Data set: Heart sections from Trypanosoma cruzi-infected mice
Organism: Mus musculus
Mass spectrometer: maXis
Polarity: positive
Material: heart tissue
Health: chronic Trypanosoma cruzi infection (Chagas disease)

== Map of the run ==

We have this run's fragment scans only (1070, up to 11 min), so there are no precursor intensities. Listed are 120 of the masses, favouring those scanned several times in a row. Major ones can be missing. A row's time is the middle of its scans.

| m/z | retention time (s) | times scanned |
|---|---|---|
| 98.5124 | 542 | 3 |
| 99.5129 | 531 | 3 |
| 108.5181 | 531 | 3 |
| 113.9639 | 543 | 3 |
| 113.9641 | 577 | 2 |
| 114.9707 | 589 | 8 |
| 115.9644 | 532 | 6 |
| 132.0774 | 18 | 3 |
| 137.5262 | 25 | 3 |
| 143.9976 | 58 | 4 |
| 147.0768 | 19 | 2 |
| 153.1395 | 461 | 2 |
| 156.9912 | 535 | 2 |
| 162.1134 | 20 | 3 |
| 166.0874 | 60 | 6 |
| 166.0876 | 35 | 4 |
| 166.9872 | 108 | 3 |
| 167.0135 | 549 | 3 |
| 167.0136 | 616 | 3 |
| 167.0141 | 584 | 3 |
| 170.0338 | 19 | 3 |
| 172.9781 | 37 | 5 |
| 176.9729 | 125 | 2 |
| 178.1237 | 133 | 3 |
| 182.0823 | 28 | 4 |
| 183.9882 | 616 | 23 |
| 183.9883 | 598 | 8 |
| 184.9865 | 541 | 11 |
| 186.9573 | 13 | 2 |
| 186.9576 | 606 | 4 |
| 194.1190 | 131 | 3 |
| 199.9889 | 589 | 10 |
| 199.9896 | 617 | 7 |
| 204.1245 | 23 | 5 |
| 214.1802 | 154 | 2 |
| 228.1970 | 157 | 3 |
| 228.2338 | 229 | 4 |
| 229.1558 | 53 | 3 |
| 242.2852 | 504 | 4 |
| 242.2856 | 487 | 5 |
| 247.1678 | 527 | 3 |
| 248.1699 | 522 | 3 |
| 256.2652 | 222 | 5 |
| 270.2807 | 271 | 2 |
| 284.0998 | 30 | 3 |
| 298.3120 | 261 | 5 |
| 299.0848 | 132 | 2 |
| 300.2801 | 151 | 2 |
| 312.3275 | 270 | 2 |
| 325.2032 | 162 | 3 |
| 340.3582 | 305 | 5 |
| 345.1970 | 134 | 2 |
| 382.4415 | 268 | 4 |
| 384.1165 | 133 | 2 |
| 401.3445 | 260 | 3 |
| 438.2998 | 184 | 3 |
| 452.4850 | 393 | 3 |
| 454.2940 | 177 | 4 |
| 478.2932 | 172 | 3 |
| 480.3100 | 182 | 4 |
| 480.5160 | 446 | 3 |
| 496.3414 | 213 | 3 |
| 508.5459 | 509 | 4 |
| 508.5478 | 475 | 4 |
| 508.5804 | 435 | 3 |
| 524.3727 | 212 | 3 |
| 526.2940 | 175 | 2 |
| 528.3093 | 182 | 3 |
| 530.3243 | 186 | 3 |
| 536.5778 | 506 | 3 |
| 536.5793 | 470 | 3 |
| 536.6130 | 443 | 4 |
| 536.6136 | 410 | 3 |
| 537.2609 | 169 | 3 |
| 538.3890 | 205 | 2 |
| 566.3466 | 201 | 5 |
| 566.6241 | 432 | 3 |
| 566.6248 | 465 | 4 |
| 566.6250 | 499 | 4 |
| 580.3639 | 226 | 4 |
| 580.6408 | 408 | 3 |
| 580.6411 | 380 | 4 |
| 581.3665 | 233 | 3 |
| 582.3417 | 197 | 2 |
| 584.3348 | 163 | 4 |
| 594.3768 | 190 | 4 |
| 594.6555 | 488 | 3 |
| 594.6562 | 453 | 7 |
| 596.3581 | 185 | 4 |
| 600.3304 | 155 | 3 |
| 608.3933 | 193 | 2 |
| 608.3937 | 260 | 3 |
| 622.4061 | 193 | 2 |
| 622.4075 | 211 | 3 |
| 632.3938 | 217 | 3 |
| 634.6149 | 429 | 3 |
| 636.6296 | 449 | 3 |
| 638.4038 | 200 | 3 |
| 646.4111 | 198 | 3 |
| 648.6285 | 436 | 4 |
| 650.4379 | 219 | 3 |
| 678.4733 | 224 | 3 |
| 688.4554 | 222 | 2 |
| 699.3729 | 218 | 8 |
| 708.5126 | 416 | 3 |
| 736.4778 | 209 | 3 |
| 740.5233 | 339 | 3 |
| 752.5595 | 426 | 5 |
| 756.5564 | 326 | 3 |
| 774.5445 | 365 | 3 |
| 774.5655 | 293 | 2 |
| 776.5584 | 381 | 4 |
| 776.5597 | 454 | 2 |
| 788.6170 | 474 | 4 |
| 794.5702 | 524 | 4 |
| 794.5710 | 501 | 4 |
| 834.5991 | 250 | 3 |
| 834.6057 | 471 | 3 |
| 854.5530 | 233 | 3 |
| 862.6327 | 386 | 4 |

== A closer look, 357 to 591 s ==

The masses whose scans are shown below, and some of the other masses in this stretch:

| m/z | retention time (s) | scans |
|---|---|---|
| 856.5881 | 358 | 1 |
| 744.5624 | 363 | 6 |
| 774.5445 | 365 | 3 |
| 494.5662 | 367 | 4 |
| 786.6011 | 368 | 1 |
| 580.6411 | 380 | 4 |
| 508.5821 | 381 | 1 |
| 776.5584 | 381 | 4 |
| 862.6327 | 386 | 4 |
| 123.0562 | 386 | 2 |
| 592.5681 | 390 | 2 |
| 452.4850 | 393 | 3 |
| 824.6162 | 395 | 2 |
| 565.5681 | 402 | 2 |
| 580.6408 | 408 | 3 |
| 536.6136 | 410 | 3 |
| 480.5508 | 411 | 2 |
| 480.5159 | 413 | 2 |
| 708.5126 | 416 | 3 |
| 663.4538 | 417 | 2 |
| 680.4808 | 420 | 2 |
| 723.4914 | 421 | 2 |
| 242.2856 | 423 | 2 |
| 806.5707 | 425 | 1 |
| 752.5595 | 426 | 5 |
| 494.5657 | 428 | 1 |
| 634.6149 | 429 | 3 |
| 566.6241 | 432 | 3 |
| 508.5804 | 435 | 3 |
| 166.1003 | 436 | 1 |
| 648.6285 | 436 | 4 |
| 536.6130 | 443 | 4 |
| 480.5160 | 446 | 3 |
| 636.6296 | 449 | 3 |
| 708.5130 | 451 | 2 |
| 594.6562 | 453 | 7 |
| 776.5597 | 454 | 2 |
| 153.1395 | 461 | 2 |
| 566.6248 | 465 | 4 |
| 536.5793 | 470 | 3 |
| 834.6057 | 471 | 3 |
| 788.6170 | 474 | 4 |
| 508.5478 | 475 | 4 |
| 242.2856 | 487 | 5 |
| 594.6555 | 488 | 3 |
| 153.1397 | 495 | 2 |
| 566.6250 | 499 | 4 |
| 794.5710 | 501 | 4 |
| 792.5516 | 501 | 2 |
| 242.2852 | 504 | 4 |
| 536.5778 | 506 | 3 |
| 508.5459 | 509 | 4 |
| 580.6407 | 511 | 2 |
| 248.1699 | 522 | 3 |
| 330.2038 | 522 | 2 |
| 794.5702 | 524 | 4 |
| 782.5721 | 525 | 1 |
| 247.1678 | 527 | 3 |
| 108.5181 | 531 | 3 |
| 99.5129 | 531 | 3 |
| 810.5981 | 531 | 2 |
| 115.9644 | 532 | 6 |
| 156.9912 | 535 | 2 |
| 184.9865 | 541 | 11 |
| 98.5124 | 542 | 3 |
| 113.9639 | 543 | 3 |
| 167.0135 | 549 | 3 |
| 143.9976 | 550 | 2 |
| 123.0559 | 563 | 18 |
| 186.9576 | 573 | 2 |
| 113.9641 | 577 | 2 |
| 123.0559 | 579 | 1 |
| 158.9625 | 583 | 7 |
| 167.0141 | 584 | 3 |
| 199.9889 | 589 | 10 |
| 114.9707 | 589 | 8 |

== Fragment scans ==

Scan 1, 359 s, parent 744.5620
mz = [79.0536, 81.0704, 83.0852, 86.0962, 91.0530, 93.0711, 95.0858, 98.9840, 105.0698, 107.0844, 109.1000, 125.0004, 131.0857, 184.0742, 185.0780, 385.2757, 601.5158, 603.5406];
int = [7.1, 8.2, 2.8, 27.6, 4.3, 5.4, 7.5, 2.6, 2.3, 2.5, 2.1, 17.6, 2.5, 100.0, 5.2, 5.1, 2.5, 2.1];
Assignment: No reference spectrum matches. Formula: undetermined. By mass alone: 93.0711 C7H9+, 86.0962 C5H12N+.

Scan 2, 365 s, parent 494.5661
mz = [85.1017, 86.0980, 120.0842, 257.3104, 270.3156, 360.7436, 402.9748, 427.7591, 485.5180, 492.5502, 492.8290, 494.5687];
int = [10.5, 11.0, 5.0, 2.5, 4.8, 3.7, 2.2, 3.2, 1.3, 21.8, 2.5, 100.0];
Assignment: Best ion formula, uncertain: C34H72N+.

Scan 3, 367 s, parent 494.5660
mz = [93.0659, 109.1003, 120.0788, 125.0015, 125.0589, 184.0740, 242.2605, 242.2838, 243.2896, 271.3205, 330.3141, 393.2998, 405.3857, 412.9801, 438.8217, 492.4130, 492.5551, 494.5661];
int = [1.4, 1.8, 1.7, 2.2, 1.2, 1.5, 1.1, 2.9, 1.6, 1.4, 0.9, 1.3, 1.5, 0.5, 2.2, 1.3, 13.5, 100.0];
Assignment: Best ion formula, uncertain: C34H72N+.

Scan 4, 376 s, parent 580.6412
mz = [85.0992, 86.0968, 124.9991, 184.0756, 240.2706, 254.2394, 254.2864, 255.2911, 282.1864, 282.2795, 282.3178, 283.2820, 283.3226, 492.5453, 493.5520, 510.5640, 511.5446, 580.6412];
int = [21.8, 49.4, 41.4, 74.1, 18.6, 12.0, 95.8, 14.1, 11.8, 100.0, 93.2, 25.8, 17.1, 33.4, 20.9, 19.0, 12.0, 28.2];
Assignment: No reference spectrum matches. Formula candidates: C39H82NO+ 0.38. By mass alone: 86.0968 C5H12N+.

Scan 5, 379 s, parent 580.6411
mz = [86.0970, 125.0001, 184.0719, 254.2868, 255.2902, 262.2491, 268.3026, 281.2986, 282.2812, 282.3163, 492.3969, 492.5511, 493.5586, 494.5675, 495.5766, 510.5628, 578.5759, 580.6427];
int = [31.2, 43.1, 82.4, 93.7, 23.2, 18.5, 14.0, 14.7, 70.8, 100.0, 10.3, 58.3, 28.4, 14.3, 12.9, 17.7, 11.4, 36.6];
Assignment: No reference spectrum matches. Formula: undetermined. By mass alone: 86.0970 C5H12N+.

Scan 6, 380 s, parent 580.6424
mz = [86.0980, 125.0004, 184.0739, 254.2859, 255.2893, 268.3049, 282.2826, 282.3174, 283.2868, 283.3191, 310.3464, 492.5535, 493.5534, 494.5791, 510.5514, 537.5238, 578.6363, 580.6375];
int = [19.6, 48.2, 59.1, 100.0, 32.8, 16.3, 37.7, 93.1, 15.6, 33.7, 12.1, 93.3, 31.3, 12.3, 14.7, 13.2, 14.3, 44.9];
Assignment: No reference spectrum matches. Formula candidates: C39H82NO+ 0.31. By mass alone: 86.0980 C5H12N+.

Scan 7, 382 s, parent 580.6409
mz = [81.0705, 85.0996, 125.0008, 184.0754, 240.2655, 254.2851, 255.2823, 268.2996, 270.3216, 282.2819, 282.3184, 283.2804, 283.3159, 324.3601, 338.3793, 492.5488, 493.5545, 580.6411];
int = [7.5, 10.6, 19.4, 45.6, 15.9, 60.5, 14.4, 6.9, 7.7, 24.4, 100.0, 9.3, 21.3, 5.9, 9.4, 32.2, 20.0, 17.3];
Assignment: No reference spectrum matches. Formula candidates: C39H82NO+ 0.54. The first would be C39H81NO as [M+H]+. Assuming C39H82NO+: assigned ions: 492.5488 C34H70N+, 338.3793 C23H48N+, 324.3601 C22H46N+, 282.3184 C19H40N+, 268.2996 C18H38N+, 254.2851 C17H36N+, 85.0996 C6H13+, 81.0705 C6H9+.

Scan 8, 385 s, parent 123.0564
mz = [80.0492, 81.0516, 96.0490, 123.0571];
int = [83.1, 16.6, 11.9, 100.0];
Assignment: [M+H]+ of C6H6N2O, probably Nicotinamide, NC(=O)c1cccnc1. Likely class: Pyridines and derivatives. This scan alone may not settle the call.
Candidates for C6H6N2O [M+H]+, with the chance of each:
- Nicotinamide, NC(=O)c1cccnc1: 80%
- Isonicotinamide, NC(=O)c1ccncc1: 5%
- something else: 15%
Annotated peaks:
- 123.0571: C6H7N2O+ precursor
- 80.0492: C5H6N+ loss of HNCO

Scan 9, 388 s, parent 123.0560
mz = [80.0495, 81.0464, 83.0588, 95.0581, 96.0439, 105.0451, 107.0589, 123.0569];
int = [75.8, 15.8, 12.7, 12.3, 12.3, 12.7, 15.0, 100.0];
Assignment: [M+H]+ of C6H6N2O, probably Nicotinamide, NC(=O)c1cccnc1. Likely class: Pyridines and derivatives. This scan alone may not settle the call.
Candidates for C6H6N2O [M+H]+, with the chance of each:
- Nicotinamide, NC(=O)c1cccnc1: 76%
- something else: 24%
Annotated peaks:
- 123.0569: C6H7N2O+ precursor
- 105.0451: C6H5N2+ loss of H2O
- 96.0439: C5H6NO+ loss of HCN
- 81.0464: C4H5N2+ loss of C2H2O
- 80.0495: C5H6N+ loss of HNCO

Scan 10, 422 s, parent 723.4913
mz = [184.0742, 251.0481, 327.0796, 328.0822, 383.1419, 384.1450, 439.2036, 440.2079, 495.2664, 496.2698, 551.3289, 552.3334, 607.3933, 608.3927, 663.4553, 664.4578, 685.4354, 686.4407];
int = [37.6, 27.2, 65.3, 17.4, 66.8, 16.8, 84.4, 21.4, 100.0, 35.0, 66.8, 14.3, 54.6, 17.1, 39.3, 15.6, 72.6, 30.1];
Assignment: Best ion formula, uncertain: C37H73NO10P+. What was isolated is the M+1 isotope of that ion.

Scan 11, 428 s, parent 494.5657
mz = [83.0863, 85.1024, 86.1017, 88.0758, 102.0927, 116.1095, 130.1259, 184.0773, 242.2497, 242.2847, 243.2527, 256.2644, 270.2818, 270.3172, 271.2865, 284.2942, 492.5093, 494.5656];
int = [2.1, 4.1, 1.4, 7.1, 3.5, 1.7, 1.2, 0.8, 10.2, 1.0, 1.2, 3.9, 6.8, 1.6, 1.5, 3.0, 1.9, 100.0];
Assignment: Best ion formula, uncertain: C34H72N+. This scan alone may not settle the call.

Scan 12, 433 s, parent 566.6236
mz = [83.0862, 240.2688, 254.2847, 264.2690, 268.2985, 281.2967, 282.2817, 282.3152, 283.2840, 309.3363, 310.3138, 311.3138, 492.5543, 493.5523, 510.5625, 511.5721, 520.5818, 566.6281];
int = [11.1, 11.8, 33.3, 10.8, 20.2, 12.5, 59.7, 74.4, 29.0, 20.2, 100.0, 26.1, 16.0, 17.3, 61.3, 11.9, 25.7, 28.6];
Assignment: Best ion formula, uncertain: C38H80NO+.
Annotated peaks:
- 566.6281: C38H80NO+ precursor
- 520.5818: C36H74N+ loss of C2H6O
- 510.5625: C34H72NO+ loss of C4H8
- 492.5543: C34H70N+ loss of C4H10O
- 282.3152: C19H40N+
- 268.2985: C18H38N+
- 254.2847: C17H36N+
- 240.2688: C16H34N+
- 83.0862: C6H11+

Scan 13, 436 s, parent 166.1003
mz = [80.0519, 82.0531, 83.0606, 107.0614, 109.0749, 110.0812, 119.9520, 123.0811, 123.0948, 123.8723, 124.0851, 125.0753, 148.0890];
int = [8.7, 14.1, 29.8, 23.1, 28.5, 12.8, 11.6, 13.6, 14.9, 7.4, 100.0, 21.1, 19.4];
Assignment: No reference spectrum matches. Formula: undetermined. Mass differences fit H2O to 148.0890, HNCO to 123.0948.

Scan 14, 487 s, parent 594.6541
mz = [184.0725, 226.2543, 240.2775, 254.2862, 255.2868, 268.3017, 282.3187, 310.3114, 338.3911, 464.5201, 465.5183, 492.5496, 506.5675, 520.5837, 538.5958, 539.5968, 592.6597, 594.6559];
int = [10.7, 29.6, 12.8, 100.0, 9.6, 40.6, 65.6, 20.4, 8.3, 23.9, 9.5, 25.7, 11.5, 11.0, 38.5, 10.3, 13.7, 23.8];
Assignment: Ion formula C40H84NO+; adduct and structure open.
Annotated peaks:
- 594.6559: C40H84NO+ precursor
- 538.5958: C36H76NO+ loss of C4H8
- 520.5837: C36H74N+ loss of C4H10O
- 506.5675: C35H72N+ loss of C5H12O
- 492.5496: C34H70N+
- 464.5201: C32H66N+
- 282.3187: C19H40N+
- 268.3017: C18H38N+
- 254.2862: C17H36N+
- 226.2543: C15H32N+

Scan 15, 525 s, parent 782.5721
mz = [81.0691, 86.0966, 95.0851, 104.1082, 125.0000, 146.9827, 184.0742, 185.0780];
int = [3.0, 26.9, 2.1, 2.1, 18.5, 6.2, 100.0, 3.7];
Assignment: Best ion formula, uncertain: C42H82NNaO8P+. Another ion of the same compound would help confirm this.
Annotated peaks:
- 86.0966: C5H12N+

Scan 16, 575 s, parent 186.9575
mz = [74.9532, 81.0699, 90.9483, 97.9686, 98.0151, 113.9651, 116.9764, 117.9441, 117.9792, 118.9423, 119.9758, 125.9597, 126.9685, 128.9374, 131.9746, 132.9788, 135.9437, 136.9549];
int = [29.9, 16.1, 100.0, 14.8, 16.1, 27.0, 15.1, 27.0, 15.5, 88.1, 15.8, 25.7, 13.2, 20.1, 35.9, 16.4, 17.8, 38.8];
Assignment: Reads as inorganic or metal-containing ion.

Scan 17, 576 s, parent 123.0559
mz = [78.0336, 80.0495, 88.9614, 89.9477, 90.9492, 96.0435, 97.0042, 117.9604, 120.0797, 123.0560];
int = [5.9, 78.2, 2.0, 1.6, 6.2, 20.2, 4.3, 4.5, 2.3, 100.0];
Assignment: [M+H]+ of C6H6N2O, probably Nicotinamide, NC(=O)c1cccnc1. Likely class: Pyridines and derivatives. This scan alone may not settle the call.
Candidates for C6H6N2O [M+H]+, with the chance of each:
- Nicotinamide, NC(=O)c1cccnc1: 85%
- something else: 15%
Annotated peaks:
- 123.0560: C6H7N2O+ precursor
- 96.0435: C5H6NO+ loss of HCN
- 80.0495: C5H6N+ loss of HNCO
- 78.0336: C5H4N+ loss of CH3NO

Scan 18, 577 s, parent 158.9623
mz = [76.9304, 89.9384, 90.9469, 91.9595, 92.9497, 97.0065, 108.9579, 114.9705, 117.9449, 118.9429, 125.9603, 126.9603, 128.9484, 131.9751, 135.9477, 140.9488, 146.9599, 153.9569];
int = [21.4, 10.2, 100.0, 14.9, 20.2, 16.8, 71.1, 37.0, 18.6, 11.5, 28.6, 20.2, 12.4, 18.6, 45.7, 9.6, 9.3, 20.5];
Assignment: Reads as salt cluster ion.

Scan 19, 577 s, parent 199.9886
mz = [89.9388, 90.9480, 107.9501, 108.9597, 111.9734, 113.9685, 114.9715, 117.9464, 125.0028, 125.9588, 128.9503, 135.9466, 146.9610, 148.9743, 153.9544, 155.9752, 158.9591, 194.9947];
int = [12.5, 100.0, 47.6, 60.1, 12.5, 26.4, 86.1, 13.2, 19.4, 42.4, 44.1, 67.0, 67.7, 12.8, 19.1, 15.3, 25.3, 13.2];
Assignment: Reads as inorganic or metal-containing ion.

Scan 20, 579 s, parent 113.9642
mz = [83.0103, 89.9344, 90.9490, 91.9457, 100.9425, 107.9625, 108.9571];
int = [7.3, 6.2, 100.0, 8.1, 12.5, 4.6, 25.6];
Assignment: Likely iron adduct ion: FeC2H4NO+.

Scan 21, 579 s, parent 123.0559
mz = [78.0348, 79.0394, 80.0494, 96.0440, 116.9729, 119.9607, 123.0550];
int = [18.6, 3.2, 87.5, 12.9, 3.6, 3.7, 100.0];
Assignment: [M+H]+ of C6H6N2O, probably Nicotinamide, NC(=O)c1cccnc1. Likely class: Pyridines and derivatives.
Candidates for C6H6N2O [M+H]+, with the chance of each:
- Nicotinamide, NC(=O)c1cccnc1: 89%
- something else: 11%
Annotated peaks:
- 123.0550: C6H7N2O+ precursor
- 96.0440: C5H6NO+ loss of HCN
- 80.0494: C5H6N+ loss of HNCO
- 78.0348: C5H4N+ loss of CH3NO

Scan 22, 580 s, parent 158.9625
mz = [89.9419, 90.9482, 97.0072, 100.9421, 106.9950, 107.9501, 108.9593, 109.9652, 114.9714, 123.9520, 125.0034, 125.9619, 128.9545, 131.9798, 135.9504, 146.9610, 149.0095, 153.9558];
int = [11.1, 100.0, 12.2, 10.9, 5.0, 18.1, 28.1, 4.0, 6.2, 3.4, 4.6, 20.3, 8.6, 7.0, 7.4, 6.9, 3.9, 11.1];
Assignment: Reads as salt cluster ion.

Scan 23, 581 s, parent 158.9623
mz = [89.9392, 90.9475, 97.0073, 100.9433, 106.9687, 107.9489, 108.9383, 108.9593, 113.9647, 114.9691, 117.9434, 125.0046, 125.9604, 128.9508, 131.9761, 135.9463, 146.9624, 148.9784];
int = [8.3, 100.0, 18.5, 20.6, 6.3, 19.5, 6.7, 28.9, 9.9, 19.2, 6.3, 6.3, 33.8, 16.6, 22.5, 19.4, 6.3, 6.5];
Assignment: Reads as salt cluster ion.

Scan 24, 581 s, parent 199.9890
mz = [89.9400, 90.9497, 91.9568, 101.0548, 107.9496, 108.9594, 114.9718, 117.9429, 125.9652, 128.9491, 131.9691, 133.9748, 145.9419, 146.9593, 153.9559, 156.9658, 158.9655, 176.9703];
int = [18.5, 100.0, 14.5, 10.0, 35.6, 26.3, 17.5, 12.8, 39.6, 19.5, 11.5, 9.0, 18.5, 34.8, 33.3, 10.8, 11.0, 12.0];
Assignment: Reads as inorganic or metal-containing ion. This scan alone may not settle the call.

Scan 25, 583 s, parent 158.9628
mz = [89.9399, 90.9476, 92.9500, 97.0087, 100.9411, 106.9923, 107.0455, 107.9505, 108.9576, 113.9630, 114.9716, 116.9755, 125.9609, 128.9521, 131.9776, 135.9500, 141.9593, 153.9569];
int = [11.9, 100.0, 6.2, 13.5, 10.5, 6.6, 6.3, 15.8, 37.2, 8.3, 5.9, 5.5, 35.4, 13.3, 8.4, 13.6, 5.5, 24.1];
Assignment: Reads as salt cluster ion.

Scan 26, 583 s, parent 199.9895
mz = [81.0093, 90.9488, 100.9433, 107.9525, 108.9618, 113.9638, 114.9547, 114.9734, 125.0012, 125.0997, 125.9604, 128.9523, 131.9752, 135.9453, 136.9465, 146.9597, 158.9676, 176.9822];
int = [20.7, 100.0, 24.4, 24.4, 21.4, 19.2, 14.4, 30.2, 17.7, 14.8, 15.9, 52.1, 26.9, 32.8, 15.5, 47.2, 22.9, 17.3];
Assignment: Reads as inorganic or metal-containing ion. This scan alone may not settle the call.

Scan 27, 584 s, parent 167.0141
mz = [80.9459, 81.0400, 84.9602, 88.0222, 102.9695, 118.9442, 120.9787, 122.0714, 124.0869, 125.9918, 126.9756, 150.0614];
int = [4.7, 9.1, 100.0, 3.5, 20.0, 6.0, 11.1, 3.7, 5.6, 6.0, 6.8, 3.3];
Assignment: Likely calcium adduct ion: CaC5H7N2O2+. This scan alone may not settle the call.

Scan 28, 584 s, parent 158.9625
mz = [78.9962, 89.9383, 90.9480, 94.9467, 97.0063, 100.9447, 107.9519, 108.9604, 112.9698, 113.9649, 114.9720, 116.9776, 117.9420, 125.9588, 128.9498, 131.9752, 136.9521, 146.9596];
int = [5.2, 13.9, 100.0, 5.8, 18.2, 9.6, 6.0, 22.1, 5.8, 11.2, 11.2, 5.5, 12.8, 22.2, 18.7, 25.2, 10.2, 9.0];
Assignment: Reads as salt cluster ion.

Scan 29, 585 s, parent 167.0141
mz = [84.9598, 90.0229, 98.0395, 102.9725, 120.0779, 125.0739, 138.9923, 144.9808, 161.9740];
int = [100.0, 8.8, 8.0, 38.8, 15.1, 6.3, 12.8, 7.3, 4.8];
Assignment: Reads as inorganic or metal-containing ion.

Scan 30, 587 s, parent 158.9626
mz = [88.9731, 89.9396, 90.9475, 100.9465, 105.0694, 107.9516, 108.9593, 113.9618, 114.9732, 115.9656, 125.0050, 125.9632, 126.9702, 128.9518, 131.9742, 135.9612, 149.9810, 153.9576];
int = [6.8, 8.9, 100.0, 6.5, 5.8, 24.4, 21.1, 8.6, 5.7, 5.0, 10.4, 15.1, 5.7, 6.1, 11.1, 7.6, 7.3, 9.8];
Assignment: Reads as salt cluster ion.

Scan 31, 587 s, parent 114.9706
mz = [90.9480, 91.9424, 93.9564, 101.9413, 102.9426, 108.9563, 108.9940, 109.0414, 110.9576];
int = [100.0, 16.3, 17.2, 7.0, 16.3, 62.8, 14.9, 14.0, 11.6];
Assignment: Reads as inorganic or metal-containing ion.

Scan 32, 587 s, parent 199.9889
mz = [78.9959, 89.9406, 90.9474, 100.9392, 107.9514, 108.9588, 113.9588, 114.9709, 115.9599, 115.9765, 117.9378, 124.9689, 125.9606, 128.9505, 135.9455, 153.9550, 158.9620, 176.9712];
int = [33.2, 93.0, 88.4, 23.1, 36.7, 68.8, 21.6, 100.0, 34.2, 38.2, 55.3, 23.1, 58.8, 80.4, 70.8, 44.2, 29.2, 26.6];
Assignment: Reads as inorganic or metal-containing ion.

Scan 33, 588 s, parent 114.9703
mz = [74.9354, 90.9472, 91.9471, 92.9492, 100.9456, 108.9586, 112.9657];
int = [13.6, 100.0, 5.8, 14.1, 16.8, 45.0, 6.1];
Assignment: Reads as inorganic or metal-containing ion. This scan alone may not settle the call.

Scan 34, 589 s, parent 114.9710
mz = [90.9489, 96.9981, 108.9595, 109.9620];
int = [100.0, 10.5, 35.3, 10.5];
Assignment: Reads as inorganic or metal-containing ion. This scan alone may not settle the call.

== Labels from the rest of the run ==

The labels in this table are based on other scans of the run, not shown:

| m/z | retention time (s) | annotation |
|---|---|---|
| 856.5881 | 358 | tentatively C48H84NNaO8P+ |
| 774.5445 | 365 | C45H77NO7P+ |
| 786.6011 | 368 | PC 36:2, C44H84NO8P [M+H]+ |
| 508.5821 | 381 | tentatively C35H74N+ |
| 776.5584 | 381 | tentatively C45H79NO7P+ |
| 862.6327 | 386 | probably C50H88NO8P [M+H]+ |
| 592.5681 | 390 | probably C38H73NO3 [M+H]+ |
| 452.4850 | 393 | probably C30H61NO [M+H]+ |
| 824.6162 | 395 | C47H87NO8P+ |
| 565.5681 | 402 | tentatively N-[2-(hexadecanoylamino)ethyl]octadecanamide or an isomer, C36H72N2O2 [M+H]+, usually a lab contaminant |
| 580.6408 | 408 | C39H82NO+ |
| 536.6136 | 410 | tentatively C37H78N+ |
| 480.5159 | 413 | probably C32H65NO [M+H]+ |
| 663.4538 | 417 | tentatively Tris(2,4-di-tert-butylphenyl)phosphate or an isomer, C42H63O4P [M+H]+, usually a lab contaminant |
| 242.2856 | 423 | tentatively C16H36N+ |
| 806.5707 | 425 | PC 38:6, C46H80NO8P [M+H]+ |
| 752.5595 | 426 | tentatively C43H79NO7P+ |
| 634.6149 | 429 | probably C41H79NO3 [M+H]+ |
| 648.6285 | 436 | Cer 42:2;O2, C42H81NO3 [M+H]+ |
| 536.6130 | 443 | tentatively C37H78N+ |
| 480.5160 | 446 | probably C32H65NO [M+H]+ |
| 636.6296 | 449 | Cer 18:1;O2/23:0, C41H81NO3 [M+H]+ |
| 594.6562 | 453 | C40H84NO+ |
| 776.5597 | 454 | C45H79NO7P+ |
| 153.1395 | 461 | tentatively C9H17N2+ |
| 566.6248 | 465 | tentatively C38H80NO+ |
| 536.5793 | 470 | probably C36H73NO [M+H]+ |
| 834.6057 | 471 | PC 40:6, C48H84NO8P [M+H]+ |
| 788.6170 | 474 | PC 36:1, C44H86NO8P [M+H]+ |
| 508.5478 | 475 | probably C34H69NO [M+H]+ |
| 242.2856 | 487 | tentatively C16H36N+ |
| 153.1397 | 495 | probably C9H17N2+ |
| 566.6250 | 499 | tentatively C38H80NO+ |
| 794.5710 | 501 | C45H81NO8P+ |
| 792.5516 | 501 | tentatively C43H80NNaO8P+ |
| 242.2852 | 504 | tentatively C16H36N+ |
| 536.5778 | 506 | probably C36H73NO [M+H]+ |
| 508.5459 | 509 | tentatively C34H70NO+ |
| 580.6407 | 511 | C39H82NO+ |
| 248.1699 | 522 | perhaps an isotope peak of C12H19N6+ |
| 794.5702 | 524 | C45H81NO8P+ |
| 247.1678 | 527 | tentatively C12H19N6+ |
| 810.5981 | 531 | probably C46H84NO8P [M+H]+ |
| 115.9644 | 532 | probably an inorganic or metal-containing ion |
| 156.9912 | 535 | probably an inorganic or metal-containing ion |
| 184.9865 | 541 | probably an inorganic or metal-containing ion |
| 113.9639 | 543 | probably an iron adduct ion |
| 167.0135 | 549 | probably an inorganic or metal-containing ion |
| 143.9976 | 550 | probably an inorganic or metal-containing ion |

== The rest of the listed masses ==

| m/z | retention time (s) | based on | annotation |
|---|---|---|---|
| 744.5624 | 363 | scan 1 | no label |
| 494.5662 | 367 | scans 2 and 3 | tentatively C34H72N+ |
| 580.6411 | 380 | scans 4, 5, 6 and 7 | no label |
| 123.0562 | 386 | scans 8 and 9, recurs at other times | likely Nicotinamide, C6H6N2O [M+H]+ (perhaps background, or a peak's tail) |
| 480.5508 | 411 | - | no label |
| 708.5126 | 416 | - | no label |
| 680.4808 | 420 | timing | probably [M+NH4]+ of the molecule that gives 663.4538 (tentatively Tris(2,4-di-tert-butylphenyl)phosphate or an isomer), usually a lab contaminant |
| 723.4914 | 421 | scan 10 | perhaps an isotope peak of C37H73NO10P+ |
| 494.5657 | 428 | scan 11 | tentatively C34H72N+ |
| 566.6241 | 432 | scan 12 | tentatively C38H80NO+ |
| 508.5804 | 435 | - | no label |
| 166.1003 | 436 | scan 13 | no label |
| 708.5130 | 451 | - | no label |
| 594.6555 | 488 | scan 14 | C40H84NO+ |
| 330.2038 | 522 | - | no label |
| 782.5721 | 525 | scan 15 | tentatively C42H82NNaO8P+ |
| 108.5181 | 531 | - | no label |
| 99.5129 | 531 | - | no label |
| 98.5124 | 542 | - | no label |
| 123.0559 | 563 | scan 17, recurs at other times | likely Nicotinamide, C6H6N2O [M+H]+ (perhaps background, or a peak's tail) |
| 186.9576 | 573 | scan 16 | probably an inorganic or metal-containing ion |
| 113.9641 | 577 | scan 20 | probably an iron adduct ion |
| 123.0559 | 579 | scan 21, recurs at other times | likely Nicotinamide, C6H6N2O [M+H]+ (perhaps background, or a peak's tail) |
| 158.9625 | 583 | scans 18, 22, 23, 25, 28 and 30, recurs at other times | probably a salt cluster ion (perhaps background, or a peak's tail) |
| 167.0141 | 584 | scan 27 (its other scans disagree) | probably a calcium adduct ion |
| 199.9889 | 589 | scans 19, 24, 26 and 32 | probably an inorganic or metal-containing ion |
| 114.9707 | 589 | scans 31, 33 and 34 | probably an inorganic or metal-containing ion |

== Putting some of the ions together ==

- At 417 s, 2 masses probably come from one molecule, tentatively Tris(2,4-di-tert-butylphenyl)phosphate or an isomer (C42H63O4P), usually a lab contaminant: 663.4538 [M+H]+ and 680.4808 [M+NH4]+.